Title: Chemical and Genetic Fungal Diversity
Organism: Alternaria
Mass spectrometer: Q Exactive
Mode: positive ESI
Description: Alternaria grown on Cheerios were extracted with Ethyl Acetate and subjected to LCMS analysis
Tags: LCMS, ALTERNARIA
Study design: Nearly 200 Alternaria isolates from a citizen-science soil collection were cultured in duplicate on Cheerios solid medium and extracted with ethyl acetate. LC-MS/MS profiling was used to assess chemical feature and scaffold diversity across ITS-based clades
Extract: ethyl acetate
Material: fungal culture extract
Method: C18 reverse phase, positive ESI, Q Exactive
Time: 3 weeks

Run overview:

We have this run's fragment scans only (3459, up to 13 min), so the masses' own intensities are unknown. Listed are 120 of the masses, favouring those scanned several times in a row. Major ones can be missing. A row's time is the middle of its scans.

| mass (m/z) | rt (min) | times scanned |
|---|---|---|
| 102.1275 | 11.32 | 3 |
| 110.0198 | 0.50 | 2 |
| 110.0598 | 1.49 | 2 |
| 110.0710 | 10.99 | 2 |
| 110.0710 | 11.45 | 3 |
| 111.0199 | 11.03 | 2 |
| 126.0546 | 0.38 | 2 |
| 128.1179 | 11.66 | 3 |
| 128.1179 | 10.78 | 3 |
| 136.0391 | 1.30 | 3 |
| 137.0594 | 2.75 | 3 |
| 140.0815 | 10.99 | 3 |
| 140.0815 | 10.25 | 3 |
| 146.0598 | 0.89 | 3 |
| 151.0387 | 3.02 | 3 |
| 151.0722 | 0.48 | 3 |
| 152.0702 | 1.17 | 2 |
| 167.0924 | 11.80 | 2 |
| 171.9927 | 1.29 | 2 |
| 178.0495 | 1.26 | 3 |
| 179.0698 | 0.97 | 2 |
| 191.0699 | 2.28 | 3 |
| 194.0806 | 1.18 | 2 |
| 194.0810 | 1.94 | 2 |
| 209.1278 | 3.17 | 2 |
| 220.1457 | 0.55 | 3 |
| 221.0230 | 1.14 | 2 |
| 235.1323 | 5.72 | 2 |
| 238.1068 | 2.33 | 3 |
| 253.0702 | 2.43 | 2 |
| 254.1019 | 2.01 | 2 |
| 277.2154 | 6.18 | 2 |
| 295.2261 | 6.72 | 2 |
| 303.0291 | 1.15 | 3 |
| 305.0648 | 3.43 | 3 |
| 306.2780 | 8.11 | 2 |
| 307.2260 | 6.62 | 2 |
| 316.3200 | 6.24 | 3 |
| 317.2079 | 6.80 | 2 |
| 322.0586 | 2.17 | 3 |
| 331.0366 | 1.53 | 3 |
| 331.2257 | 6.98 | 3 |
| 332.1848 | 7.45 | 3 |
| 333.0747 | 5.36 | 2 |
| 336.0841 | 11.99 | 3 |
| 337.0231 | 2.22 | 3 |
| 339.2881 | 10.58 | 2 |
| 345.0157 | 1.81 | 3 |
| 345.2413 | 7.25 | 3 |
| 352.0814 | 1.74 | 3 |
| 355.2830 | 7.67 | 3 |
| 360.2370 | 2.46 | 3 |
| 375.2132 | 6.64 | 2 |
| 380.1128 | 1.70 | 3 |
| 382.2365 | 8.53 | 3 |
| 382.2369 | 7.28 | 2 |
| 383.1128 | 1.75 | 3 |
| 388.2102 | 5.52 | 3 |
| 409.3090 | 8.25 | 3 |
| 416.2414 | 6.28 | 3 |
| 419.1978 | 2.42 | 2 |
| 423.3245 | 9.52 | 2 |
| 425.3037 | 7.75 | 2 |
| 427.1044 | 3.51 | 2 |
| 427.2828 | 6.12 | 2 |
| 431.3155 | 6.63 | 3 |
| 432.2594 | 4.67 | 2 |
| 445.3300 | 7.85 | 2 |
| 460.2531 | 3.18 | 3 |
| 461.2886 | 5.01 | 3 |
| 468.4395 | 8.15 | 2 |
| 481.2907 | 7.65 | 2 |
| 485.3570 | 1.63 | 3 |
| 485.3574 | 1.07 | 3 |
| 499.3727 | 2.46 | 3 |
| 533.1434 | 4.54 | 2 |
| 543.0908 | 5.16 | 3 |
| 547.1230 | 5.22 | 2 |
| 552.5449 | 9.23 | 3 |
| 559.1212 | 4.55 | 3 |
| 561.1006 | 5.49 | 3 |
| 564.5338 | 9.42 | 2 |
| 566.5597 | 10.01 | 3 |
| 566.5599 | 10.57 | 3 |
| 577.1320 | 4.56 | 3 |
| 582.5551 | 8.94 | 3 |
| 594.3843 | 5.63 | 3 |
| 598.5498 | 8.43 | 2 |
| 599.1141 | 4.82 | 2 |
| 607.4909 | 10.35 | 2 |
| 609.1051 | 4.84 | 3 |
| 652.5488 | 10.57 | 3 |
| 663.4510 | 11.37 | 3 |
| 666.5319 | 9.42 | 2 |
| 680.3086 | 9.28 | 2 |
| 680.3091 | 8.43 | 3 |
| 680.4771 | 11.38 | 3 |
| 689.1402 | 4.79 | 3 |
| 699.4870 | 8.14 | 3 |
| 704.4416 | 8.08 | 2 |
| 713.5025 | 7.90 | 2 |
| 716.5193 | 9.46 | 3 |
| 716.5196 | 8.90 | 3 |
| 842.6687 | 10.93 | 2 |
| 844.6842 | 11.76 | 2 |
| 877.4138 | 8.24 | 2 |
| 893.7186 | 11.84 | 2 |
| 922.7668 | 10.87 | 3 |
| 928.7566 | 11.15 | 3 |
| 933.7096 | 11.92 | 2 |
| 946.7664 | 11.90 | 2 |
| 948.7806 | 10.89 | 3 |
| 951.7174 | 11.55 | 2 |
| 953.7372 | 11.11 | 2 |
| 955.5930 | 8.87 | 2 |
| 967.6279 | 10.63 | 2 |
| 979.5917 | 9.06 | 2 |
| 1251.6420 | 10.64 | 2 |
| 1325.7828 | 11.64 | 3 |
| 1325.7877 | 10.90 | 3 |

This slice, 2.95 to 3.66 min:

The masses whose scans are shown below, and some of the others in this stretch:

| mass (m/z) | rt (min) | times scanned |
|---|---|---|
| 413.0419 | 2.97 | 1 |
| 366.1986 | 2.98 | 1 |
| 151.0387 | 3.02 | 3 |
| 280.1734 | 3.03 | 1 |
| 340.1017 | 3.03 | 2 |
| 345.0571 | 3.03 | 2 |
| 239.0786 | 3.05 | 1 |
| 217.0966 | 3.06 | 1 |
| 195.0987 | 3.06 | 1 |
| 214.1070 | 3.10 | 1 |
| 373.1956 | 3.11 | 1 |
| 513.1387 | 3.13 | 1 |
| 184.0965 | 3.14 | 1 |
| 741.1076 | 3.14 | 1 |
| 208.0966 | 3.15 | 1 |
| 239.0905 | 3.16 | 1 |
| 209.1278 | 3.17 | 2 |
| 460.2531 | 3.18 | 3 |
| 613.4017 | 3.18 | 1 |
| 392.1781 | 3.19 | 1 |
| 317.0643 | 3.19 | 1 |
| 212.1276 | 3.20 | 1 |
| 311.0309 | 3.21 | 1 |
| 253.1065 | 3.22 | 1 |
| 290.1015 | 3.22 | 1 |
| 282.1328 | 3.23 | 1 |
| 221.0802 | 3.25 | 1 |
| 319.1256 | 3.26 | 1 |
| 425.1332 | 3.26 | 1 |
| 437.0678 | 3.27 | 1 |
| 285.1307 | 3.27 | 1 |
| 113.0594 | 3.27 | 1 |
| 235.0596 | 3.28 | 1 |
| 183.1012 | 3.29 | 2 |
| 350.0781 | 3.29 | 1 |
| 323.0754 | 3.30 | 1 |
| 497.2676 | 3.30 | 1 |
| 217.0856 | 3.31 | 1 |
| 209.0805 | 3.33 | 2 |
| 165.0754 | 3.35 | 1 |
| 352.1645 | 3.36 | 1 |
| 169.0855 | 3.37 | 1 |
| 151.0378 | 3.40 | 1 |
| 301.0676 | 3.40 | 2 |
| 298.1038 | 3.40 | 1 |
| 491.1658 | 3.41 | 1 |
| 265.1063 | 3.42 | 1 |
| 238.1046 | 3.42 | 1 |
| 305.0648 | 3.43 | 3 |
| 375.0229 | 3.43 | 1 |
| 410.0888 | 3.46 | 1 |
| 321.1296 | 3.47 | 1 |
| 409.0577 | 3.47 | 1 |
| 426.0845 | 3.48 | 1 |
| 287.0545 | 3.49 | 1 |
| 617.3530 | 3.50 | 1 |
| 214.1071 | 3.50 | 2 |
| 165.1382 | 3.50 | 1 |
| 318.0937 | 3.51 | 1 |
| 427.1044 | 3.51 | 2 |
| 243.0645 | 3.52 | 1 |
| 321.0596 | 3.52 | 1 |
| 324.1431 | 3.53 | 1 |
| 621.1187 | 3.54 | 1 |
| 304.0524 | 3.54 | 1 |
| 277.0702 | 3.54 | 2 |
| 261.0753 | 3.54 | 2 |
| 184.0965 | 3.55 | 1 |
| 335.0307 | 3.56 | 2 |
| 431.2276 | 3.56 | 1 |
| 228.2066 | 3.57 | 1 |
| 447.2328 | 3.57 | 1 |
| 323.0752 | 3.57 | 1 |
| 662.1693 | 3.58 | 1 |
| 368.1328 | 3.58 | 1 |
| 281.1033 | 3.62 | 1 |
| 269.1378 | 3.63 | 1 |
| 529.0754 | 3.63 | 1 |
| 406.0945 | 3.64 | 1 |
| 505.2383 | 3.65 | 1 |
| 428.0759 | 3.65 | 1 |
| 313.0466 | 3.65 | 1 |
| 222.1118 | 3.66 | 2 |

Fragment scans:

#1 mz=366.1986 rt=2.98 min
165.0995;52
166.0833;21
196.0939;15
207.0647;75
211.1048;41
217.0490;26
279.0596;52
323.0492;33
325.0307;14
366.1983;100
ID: Ion C16H29N3NaO5+, likely [M+Na]+ of C16H29N3O5; structure open.

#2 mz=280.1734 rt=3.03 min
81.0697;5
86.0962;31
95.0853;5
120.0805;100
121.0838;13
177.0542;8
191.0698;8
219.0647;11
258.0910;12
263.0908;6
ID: Tentative composition C15H23N2O3+. What was isolated is the M+1 isotope of that ion.

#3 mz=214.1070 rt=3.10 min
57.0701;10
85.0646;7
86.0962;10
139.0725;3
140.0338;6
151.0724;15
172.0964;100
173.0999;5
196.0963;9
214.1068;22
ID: The ion is C10H16NO4+.
Fragment ions:
- 214.1068: C10H16NO4+ (precursor)
- 196.0963: C10H14NO3+ (H2O lost)
- 172.0964: C8H14NO3+ (C2H2O lost)
- 140.0338: C6H6NO3+ (C4H10O lost)
- 86.0962: C5H12N+ (C5H4O4 lost)
- 85.0646: C5H9O+ (C5H7NO3 lost)
- 57.0701: C4H9+ (C6H7NO4 lost)

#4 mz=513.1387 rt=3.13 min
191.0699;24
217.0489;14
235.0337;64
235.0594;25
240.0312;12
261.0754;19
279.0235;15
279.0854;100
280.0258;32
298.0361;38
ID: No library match. Candidate ion formulas, none certain: C27H21N4O7+, score 0.11.

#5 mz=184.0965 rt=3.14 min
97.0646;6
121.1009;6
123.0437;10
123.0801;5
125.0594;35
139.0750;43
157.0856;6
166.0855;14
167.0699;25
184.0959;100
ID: Ion C9H14NO3+, likely [M+H]+ of C9H13NO3; structure open.
Fragment ions:
- 184.0959: C9H14NO3+ (precursor)
- 167.0699: C9H11O3+ (NH3 lost)
- 166.0855: C9H12NO2+ (H2O lost)
- 157.0856: C8H13O3+ (HCN lost)
- 139.0750: C8H11O2+ (CH3NO lost)
- 125.0594: C7H9O2+ (C2H5NO lost)
- 123.0801: C8H11O+ (CH3NO2 lost)
- 123.0437: C7H7O2+ (C2H7NO lost)
- 97.0646: C6H9O+ (C3H5NO2 lost)
Possible structures for C9H13NO3 [M+H]+ (probability):
- 3-Aipta, CC(=O)C1=C(O)C(C(C)C)NC1=O (0.20)
- not listed (0.80)

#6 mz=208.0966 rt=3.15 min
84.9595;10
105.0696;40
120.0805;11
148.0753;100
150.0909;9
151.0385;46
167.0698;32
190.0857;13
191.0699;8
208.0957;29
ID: The ion is C11H14NO3+.
Fragment ions:
- 208.0957: C11H14NO3+ (precursor)
- 191.0699: C11H11O3+ (NH3 lost)
- 190.0857: C11H12NO2+ (H2O lost)
- 167.0698: C9H11O3+ (C2H3N lost)
- 151.0385: C8H7O3+ (C3H7N lost)
- 150.0909: C9H12NO+ (C2H2O2 lost)
- 148.0753: C9H10NO+ (C2H4O2 lost)
- 120.0805: C8H10N+ (C3H4O3 lost)
- 105.0696: C8H9+ (C3H5NO3 lost)

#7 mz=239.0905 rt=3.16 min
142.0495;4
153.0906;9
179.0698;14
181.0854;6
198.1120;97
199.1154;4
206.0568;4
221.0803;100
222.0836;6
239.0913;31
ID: Ion C12H15O5+, likely [M+H]+ of C12H14O5; structure open.
Fragment ions:
- 239.0913: C12H15O5+ (precursor)
- 221.0803: C12H13O4+ (H2O lost)
- 181.0854: C10H13O3+ (C2H2O2 lost)
- 179.0698: C10H11O3+ (C2H4O2 lost)
- 153.0906: C9H13O2+ (C3H2O3 lost)

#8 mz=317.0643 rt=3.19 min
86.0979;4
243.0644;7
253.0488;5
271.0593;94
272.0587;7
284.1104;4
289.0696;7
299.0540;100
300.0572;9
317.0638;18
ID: The ion is C16H13O7+.
Fragment ions:
- 317.0638: C16H13O7+ (precursor)
- 299.0540: C16H11O6+ (H2O lost)
- 289.0696: C15H13O6+ (CO lost)
- 271.0593: C15H11O5+ (CH2O2 lost)
- 253.0488: C15H9O4+ (CH2O2 + H2O lost)
- 243.0644: C14H11O4+ (C2H2O3 lost)

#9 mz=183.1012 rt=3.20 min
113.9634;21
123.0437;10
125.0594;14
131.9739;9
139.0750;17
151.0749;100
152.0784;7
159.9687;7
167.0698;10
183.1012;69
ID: Ion C10H15O3+, likely [M+H]+ of C10H14O3; structure open.
Fragment ions:
- 183.1012: C10H15O3+ (precursor)
- 167.0698: C9H11O3+ (CH4 lost)
- 151.0749: C9H11O2+ (CH4O lost)
- 139.0750: C8H11O2+ (C2H4O lost)
- 125.0594: C7H9O2+ (C3H6O lost)
- 123.0437: C7H7O2+ (C3H8O lost)

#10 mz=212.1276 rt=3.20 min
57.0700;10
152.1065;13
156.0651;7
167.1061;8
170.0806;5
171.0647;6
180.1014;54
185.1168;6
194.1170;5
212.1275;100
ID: Ion C11H18NO3+, likely [M+H]+ of C11H17NO3; structure open.
Fragment ions:
- 212.1275: C11H18NO3+ (precursor)
- 194.1170: C11H16NO2+ (H2O lost)
- 185.1168: C10H17O3+ (HCN lost)
- 180.1014: C10H14NO2+ (CH4O lost)
- 170.0806: C8H12NO3+ (C3H6 lost)
- 167.1061: C10H15O2+ (CH3NO lost)
- 156.0651: C7H10NO3+ (C4H8 lost)
- 152.1065: C9H14NO+ (C2H4O2 lost)
- 57.0700: C4H9+ (C7H9NO3 lost)

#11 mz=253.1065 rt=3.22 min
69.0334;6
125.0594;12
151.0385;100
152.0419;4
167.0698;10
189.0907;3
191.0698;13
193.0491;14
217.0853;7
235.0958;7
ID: Ion C13H17O5+, likely [M+H]+ of C13H16O5; structure open.
Fragment ions:
- 235.0958: C13H15O4+ (H2O lost)
- 217.0853: C13H13O3+ (2 H2O lost)
- 193.0491: C10H9O4+ (C3H8O lost)
- 191.0698: C11H11O3+ (C2H6O2 lost)
- 167.0698: C9H11O3+ (C4H6O2 lost)
- 151.0385: C8H7O3+ (C5H10O2 lost)
- 125.0594: C7H9O2+ (C6H8O3 lost)
- 69.0334: C4H5O+ (C9H12O4 lost)

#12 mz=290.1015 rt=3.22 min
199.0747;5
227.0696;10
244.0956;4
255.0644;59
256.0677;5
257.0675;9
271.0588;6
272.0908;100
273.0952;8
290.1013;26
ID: The ion is C15H16NO5+.
Fragment ions:
- 290.1013: C15H16NO5+ (precursor)
- 272.0908: C15H14NO4+ (H2O lost)
- 255.0644: C15H11O4+ (H2O + NH3 lost)
- 244.0956: C14H14NO3+ (CH2O2 lost)
- 227.0696: C14H11O3+ (CH5NO2 lost)
- 199.0747: C13H11O2+ (C2H5NO3 lost)

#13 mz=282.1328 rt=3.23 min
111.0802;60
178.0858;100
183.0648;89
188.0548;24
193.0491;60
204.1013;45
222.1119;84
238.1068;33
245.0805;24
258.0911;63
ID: Ion C14H20NO5+, likely [M+H]+ of C14H19NO5; structure open.
Fragment ions:
- 238.1068: C12H16NO4+ (C2H4O lost)
- 222.1119: C12H16NO3+ (C2H4O2 lost)
- 204.1013: C12H14NO2+ (C2H6O3 lost)
- 193.0491: C10H9O4+ (C4H11NO lost)
- 188.0548: C7H10NO5+ (C7H10 lost)
- 183.0648: C9H11O4+ (C5H9NO lost)
- 178.0858: C10H12NO2+ (C4H8O3 lost)
- 111.0802: C7H11O+ (C7H9NO4 lost)

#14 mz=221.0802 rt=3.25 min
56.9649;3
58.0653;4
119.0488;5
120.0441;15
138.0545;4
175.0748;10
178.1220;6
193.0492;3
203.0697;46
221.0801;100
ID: The ion is C12H13O4+.
Fragment ions:
- 221.0801: C12H13O4+ (precursor)
- 203.0697: C12H11O3+ (H2O lost)
- 193.0492: C10H9O4+ (C2H4 lost)
- 175.0748: C11H11O2+ (CH2O2 lost)
- 119.0488: C8H7O+ (C4H6O3 lost)

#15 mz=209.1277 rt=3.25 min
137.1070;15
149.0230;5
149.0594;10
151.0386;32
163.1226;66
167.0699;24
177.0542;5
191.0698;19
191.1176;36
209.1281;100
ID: The ion is C11H17N2O2+.
Fragment ions:
- 209.1281: C11H17N2O2+ (precursor)
- 191.1176: C11H15N2O+ (H2O lost)
- 163.1226: C10H15N2+ (CH2O2 lost)
- 149.0594: C9H9O2+ (C2H8N2 lost)
- 137.1070: C8H13N2+ (C3H4O2 lost)

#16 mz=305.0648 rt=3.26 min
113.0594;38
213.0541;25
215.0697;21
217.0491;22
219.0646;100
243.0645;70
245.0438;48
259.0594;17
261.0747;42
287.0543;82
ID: The ion is C15H13O7+.
Fragment ions:
- 287.0543: C15H11O6+ (H2O lost)
- 261.0747: C14H13O5+ (CO2 lost)
- 259.0594: C14H11O5+ (CH2O2 lost)
- 245.0438: C13H9O5+ (C2H4O2 lost)
- 243.0645: C14H11O4+ (CH2O3 lost)
- 219.0646: C12H11O4+ (C3H2O3 lost)
- 217.0491: C12H9O4+ (C3H4O3 lost)
- 215.0697: C13H11O3+ (C2H2O4 lost)
- 213.0541: C13H9O3+ (C2H4O4 lost)

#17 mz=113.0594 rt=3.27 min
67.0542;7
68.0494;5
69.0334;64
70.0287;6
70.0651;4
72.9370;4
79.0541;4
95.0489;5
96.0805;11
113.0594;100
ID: The ion is C6H9O2+.
Fragment ions:
- 113.0594: C6H9O2+ (precursor)
- 95.0489: C6H7O+ (H2O lost)
- 69.0334: C4H5O+ (C2H4O lost)
- 67.0542: C5H7+ (CH2O2 lost)
Possible structures for C6H10O3 [M+H-H2O]+ (probability):
- (Hydroxyethyl)methacrylate, C=C(C)C(=O)OCCO (0.39)
- not listed (0.61)

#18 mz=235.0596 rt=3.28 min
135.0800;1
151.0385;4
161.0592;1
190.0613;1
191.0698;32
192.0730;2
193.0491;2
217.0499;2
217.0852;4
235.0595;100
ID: Ion C12H11O5+, likely [M+H]+ of C12H10O5; structure open.
Fragment ions:
- 235.0595: C12H11O5+ (precursor)
- 217.0499: C12H9O4+ (H2O lost)
- 193.0491: C10H9O4+ (C2H2O lost)
- 191.0698: C11H11O3+ (CO2 lost)
- 161.0592: C10H9O2+ (C2H2O3 lost)
- 151.0385: C8H7O3+ (C4H4O2 lost)
Possible structures for C12H10O5 [M+H]+ (probability):
- COc1ccc2c(CC(=O)O)cc(=O)oc2c1 (0.24)
- Cc1cc(O)cc2oc(CC(=O)O)cc(=O)c12 (in silico) (0.04)
- 2-(7-hydroxy-8-methyl-2-oxochromen-4-yl)acetic acid, Cc1c(O)ccc2c(CC(=O)O)cc(=O)oc12 (0.03)
- not listed (0.69)

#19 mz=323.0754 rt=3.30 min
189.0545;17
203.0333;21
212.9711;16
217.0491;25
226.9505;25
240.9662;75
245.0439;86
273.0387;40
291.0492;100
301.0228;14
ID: Ion C15H15O8+, likely [M+H]+ of C15H14O8; structure open.
Fragment ions:
- 291.0492: C14H11O7+ (CH4O lost)
- 273.0387: C14H9O6+
- 245.0439: C13H9O5+ (C2H6O3 lost)
- 217.0491: C12H9O4+ (C3H6O4 lost)
- 203.0333: C11H7O4+ (C4H8O4 lost)
- 189.0545: C11H9O3+ (C4H6O5 lost)

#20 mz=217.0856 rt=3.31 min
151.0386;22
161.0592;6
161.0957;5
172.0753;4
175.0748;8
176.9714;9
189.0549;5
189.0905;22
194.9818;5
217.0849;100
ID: The ion is C13H13O3+.
Fragment ions:
- 217.0849: C13H13O3+ (precursor)
- 189.0905: C12H13O2+ (CO lost)
- 189.0549: C11H9O3+ (C2H4 lost)
- 175.0748: C11H11O2+ (C2H2O lost)
- 161.0957: C11H13O+ (C2O2 lost)
- 161.0592: C10H9O2+ (C3H4O lost)
- 151.0386: C8H7O3+ (C5H6 lost)

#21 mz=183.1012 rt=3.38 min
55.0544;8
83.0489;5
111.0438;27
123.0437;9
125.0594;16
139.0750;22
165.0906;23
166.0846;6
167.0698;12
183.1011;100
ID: The ion is C10H15O3+.
Fragment ions:
- 183.1011: C10H15O3+ (precursor)
- 167.0698: C9H11O3+ (CH4 lost)
- 165.0906: C10H13O2+ (H2O lost)
- 139.0750: C8H11O2+ (C2H4O lost)
- 125.0594: C7H9O2+ (C3H6O lost)
- 123.0437: C7H7O2+ (C3H8O lost)
- 111.0438: C6H7O2+ (C4H8O lost)
- 83.0489: C5H7O+ (C5H8O2 lost)
- 55.0544: C4H7+ (C6H8O3 lost)

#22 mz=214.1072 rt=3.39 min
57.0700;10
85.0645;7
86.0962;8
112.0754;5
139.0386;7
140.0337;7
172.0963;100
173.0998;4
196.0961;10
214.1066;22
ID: Ion C10H16NO4+, likely [M+H]+ of C10H15NO4; structure open.
Fragment ions:
- 214.1066: C10H16NO4+ (precursor)
- 196.0961: C10H14NO3+ (H2O lost)
- 172.0963: C8H14NO3+ (C2H2O lost)
- 140.0337: C6H6NO3+ (C4H10O lost)
- 139.0386: C7H7O3+ (C3H9NO lost)
- 112.0754: C6H10NO+ (C4H6O3 lost)
- 86.0962: C5H12N+ (C5H4O4 lost)
- 85.0645: C5H9O+ (C5H7NO3 lost)
- 57.0700: C4H9+ (C6H7NO4 lost)

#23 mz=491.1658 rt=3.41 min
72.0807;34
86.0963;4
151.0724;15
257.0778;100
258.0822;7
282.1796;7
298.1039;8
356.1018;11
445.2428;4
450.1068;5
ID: Tentative composition C26H28NaO8+.
Fragment ions:
- 356.1018: C21H17NaO4+•
- 257.0778: C13H14NaO4+
- 151.0724: C7H12NaO2+

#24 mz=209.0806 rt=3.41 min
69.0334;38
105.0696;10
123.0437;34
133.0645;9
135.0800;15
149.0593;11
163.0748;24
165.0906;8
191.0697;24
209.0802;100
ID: The ion is C11H13O4+.
Fragment ions:
- 209.0802: C11H13O4+ (precursor)
- 191.0697: C11H11O3+ (H2O lost)
- 165.0906: C10H13O2+ (CO2 lost)
- 163.0748: C10H11O2+ (CH2O2 lost)
- 149.0593: C9H9O2+ (C2H4O2 lost)
- 135.0800: C9H11O+ (C2H2O3 lost)
- 133.0645: C9H9O+ (C2H4O3 lost)
- 123.0437: C7H7O2+ (C4H6O2 lost)
- 105.0696: C8H9+ (C3H4O4 lost)
- 69.0334: C4H5O+ (C7H8O3 lost)

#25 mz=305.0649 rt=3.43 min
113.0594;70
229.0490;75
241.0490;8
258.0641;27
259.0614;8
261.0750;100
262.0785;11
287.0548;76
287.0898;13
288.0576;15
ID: Ion C15H13O7+, likely [M+H]+ of C15H12O7; structure open.
Fragment ions:
- 287.0548: C15H11O6+ (H2O lost)
- 261.0750: C14H13O5+ (CO2 lost)
- 241.0490: C14H9O4+ (CH2O2 + H2O lost)
- 229.0490: C13H9O4+ (C2H4O3 lost)

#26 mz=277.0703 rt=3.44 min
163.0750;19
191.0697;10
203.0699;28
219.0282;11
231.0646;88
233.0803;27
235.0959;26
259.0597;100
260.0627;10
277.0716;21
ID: The ion is C14H13O6+.
Fragment ions:
- 277.0716: C14H13O6+ (precursor)
- 259.0597: C14H11O5+ (H2O lost)
- 233.0803: C13H13O4+ (CO2 lost)
- 231.0646: C13H11O4+ (CH2O2 lost)
- 219.0282: C11H7O5+ (C3H6O lost)
- 203.0699: C12H11O3+ (C2H2O3 lost)
- 191.0697: C11H11O3+ (C3H2O3 lost)
- 163.0750: C10H11O2+ (C4H2O4 lost)

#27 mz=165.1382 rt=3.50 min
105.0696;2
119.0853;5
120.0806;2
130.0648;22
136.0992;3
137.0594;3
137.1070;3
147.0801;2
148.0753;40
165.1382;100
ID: Tentative composition C10H17N2+.

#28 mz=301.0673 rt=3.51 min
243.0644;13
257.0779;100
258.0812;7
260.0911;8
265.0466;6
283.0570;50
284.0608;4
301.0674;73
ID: Ion C14H14NaO6+, likely [M+Na]+ of C14H14O6; structure open.
Fragment ions:
- 301.0674: C14H14NaO6+ (precursor)
- 283.0570: C14H12NaO5+ (H2O lost)
- 257.0779: C13H14NaO4+ (CO2 lost)
- 243.0644: C14H11O4+
Possible structures for C14H14O6 [M+Na]+ (probability):
- Alternarienonic acid, COc1cc(O)c(C(=O)O)c(C2=C(C)CC(O)C2=O)c1 (0.12)
- COc1cc(O)c2c(c1)C(C(=O)O)=C(C)CC(O)C2=O (0.03)
- not listed (0.85)

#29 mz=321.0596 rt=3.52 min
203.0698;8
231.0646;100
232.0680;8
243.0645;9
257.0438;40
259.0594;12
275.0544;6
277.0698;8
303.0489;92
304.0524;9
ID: Ion C15H13O8+, likely [M+H]+ of C15H12O8; structure open.
Fragment ions:
- 303.0489: C15H11O7+ (H2O lost)
- 277.0698: C14H13O6+ (CO2 lost)
- 275.0544: C14H11O6+ (CH2O2 lost)
- 259.0594: C14H11O5+ (CH2O3 lost)
- 257.0438: C14H9O5+ (CH2O2 + H2O lost)
- 243.0645: C14H11O4+ (CH2O4 lost)
- 231.0646: C13H11O4+ (C2H2O4 lost)
- 203.0698: C12H11O3+ (C3H2O5 lost)

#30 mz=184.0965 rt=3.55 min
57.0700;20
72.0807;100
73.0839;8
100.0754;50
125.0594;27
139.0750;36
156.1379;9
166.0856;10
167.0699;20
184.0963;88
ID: The ion is C9H14NO3+.
Fragment ions:
- 184.0963: C9H14NO3+ (precursor)
- 167.0699: C9H11O3+ (NH3 lost)
- 166.0856: C9H12NO2+ (H2O lost)
- 139.0750: C8H11O2+ (CH3NO lost)
- 125.0594: C7H9O2+ (C2H5NO lost)
- 100.0754: C5H10NO+ (C4H4O2 lost)
- 72.0807: C4H10N+ (C5H4O3 lost)
- 57.0700: C4H9+ (C5H5NO3 lost)

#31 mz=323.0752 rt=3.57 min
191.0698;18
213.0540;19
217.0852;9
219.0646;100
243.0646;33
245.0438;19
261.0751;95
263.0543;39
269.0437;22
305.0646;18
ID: The ion is C15H15O8+.
Fragment ions:
- 305.0646: C15H13O7+ (H2O lost)
- 269.0437: C15H9O5+ (3 H2O lost)
- 263.0543: C13H11O6+ (C2H4O2 lost)
- 261.0751: C14H13O5+ (CH2O3 lost)
- 245.0438: C13H9O5+ (C2H6O3 lost)
- 243.0646: C14H11O4+ (CH4O4 lost)
- 219.0646: C12H11O4+ (C3H4O4 lost)
- 217.0852: C13H13O3+ (C2H2O5 lost)
- 213.0540: C13H9O3+ (C2H6O5 lost)
- 191.0698: C11H11O3+ (C4H4O5 lost)

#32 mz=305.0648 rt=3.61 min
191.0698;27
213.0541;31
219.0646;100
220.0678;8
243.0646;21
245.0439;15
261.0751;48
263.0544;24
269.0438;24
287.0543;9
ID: The ion is C15H13O7+.
Fragment ions:
- 287.0543: C15H11O6+ (H2O lost)
- 269.0438: C15H9O5+ (2 H2O lost)
- 263.0544: C13H11O6+ (C2H2O lost)
- 261.0751: C14H13O5+ (CO2 lost)
- 245.0439: C13H9O5+ (C2H4O2 lost)
- 243.0646: C14H11O4+ (CH2O3 lost)
- 219.0646: C12H11O4+ (C3H2O3 lost)
- 213.0541: C13H9O3+ (C2H4O4 lost)
- 191.0698: C11H11O3+ (C4H2O4 lost)

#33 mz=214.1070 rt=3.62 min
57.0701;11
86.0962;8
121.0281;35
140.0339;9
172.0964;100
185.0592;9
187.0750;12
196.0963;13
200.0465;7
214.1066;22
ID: Ion C10H16NO4+, likely [M+H]+ of C10H15NO4; structure open.
Fragment ions:
- 214.1066: C10H16NO4+ (precursor)
- 196.0963: C10H14NO3+ (H2O lost)
- 172.0964: C8H14NO3+ (C2H2O lost)
- 140.0339: C6H6NO3+ (C4H10O lost)
- 121.0281: C7H5O2+
- 86.0962: C5H12N+ (C5H4O4 lost)
- 57.0701: C4H9+ (C6H7NO4 lost)

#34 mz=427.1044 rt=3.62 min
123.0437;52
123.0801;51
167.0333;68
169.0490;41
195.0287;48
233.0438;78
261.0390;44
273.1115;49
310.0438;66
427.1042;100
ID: Ion C19H23O9S+, likely [M+H]+ of C19H22O9S; structure open.
Fragment ions:
- 427.1042: C19H23O9S+ (precursor)
- 273.1115: C16H17O4+ (C3H6O5S lost)
- 261.0390: C13H9O6+ (C6H14O3S lost)
- 233.0438: C12H9O5+ (C7H14O4S lost)
- 195.0287: C9H7O5+
- 169.0490: C8H9O4+
- 167.0333: C8H7O4+
- 123.0801: C8H11O+
- 123.0437: C7H7O2+
Possible structures for C19H22O9S [M+H]+ (probability):
- Cyclosulfoxicurvularin, CC1CCCC2C(C(=O)c3c(O)cc(O)cc3CC(=O)O1)C(O)(C(=O)O)C[S+]2[O-] (0.20)
- not listed (0.80)

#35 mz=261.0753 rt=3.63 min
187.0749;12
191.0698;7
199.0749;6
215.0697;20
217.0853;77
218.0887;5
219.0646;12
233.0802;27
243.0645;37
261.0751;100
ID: The ion is C14H13O5+.
Fragment ions:
- 261.0751: C14H13O5+ (precursor)
- 243.0645: C14H11O4+ (H2O lost)
- 233.0802: C13H13O4+ (CO lost)
- 219.0646: C12H11O4+ (C2H2O lost)
- 217.0853: C13H13O3+ (CO2 lost)
- 215.0697: C13H11O3+ (CH2O2 lost)
- 199.0749: C13H11O2+ (CH2O3 lost)
- 191.0698: C11H11O3+ (C3H2O2 lost)
- 187.0749: C12H11O2+ (C2H2O3 lost)

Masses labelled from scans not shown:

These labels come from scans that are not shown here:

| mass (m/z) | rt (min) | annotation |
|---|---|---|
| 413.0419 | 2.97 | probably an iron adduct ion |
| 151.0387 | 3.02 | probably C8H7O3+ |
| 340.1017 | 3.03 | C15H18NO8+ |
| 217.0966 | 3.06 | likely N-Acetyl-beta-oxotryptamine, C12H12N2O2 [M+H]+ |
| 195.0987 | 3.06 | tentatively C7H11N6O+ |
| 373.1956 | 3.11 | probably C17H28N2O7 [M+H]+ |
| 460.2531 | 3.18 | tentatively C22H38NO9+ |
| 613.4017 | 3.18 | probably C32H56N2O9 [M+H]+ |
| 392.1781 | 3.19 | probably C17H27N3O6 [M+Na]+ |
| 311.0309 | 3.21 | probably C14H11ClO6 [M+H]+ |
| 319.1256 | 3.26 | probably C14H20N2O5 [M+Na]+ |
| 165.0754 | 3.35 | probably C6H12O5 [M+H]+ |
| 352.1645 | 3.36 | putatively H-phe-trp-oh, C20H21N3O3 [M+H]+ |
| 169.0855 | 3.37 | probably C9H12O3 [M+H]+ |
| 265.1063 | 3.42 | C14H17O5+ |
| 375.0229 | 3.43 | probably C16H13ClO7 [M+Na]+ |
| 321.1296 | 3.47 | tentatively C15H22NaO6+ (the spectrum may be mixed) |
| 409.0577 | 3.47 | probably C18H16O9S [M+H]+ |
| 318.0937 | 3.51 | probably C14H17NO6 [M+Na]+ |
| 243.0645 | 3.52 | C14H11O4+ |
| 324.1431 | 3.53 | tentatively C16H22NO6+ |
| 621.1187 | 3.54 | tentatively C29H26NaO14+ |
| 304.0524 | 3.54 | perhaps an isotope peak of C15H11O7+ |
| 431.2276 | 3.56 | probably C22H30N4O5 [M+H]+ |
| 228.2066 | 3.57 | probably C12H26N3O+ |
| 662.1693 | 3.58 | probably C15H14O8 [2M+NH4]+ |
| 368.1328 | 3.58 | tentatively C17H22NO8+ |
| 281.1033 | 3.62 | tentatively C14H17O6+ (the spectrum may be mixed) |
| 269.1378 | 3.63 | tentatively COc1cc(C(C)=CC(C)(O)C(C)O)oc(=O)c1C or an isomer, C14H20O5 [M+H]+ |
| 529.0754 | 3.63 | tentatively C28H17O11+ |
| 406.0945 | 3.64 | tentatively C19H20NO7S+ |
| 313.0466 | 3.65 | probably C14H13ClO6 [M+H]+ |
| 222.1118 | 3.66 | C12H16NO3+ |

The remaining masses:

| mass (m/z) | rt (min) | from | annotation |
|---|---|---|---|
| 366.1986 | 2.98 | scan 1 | probably C16H29N3O5 [M+Na]+ |
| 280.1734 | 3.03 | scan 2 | perhaps an isotope peak of C15H23N2O3+ |
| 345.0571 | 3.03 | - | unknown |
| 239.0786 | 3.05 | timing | probably [M+Na]+ of the molecule that gives 217.0966 (likely N-Acetyl-beta-oxotryptamine) |
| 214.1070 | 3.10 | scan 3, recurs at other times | C10H16NO4+ (perhaps background, or a peak's tail) |
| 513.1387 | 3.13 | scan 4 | unknown |
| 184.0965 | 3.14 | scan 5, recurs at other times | probably C9H13NO3 [M+H]+ (perhaps background, or a peak's tail) |
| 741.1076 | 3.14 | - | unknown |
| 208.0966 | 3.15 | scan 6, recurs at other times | C11H14NO3+ (perhaps background, or a peak's tail) |
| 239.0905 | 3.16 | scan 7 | probably C12H14O5 [M+H]+ |
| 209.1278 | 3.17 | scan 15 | C11H17N2O2+ |
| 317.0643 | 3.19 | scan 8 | C16H13O7+ |
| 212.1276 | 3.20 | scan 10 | probably C11H17NO3 [M+H]+ |
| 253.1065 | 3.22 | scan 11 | probably C13H16O5 [M+H]+ |
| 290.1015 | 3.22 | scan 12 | C15H16NO5+ |
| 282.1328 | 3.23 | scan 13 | probably C14H19NO5 [M+H]+ |
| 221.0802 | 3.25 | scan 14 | C12H13O4+ |
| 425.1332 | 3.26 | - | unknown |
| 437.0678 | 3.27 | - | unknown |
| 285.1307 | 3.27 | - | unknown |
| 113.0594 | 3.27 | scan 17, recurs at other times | C6H9O2+ (perhaps background, or a peak's tail) |
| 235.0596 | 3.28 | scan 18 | probably C12H10O5 [M+H]+ |
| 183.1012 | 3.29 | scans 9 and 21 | probably C10H14O3 [M+H]+ |
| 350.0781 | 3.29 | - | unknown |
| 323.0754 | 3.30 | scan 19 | probably C15H14O8 [M+H]+ |
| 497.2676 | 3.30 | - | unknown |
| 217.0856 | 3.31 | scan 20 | C13H13O3+ |
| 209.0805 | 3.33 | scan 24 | C11H13O4+ |
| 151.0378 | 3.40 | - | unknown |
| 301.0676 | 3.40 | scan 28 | probably C14H14O6 [M+Na]+ |
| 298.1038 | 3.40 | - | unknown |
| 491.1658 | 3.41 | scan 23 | tentatively C26H28NaO8+ |
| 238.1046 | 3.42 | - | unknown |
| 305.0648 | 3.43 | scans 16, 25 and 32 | probably C15H12O7 [M+H]+ |
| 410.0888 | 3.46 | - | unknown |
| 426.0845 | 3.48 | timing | probably [M+NH4]+ of the molecule that gives 409.0577 (C18H16O9S) |
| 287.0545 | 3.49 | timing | probably [M+H-H2O]+ of the molecule that gives 305.0648 (C15H12O7) |
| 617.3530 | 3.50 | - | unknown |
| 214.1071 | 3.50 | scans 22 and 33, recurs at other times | probably C10H15NO4 [M+H]+ (perhaps background, or a peak's tail) |
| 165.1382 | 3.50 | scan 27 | tentatively C10H17N2+ |
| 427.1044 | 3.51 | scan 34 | probably C19H22O9S [M+H]+ |
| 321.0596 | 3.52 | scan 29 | probably C15H12O8 [M+H]+ |
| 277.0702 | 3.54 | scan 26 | C14H13O6+ |
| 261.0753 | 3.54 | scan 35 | C14H13O5+ |
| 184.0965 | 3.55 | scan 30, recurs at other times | C9H14NO3+ (perhaps background, or a peak's tail) |
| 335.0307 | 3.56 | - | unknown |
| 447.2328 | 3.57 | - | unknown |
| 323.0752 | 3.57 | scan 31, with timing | probably [M+H]+ of the molecule that gives 662.1693 (C15H14O8) |
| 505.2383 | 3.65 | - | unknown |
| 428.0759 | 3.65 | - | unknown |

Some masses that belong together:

- At 3.06 min, 2 masses probably come from one molecule, likely N-Acetyl-beta-oxotryptamine (C12H12N2O2): 217.0966 [M+H]+ and 239.0786 [M+Na]+.
- At 3.43 min, 2 masses probably come from one molecule, C15H12O7: 305.0648 [M+H]+ and 287.0545 [M+H-H2O]+.
- At 3.47 min, 2 masses probably come from one molecule, C18H16O9S: 409.0577 [M+H]+ and 426.0845 [M+NH4]+.
- At 3.58 min, 2 masses probably come from one molecule, C15H14O8: 662.1693 [2M+NH4]+ and 323.0752 [M+H]+.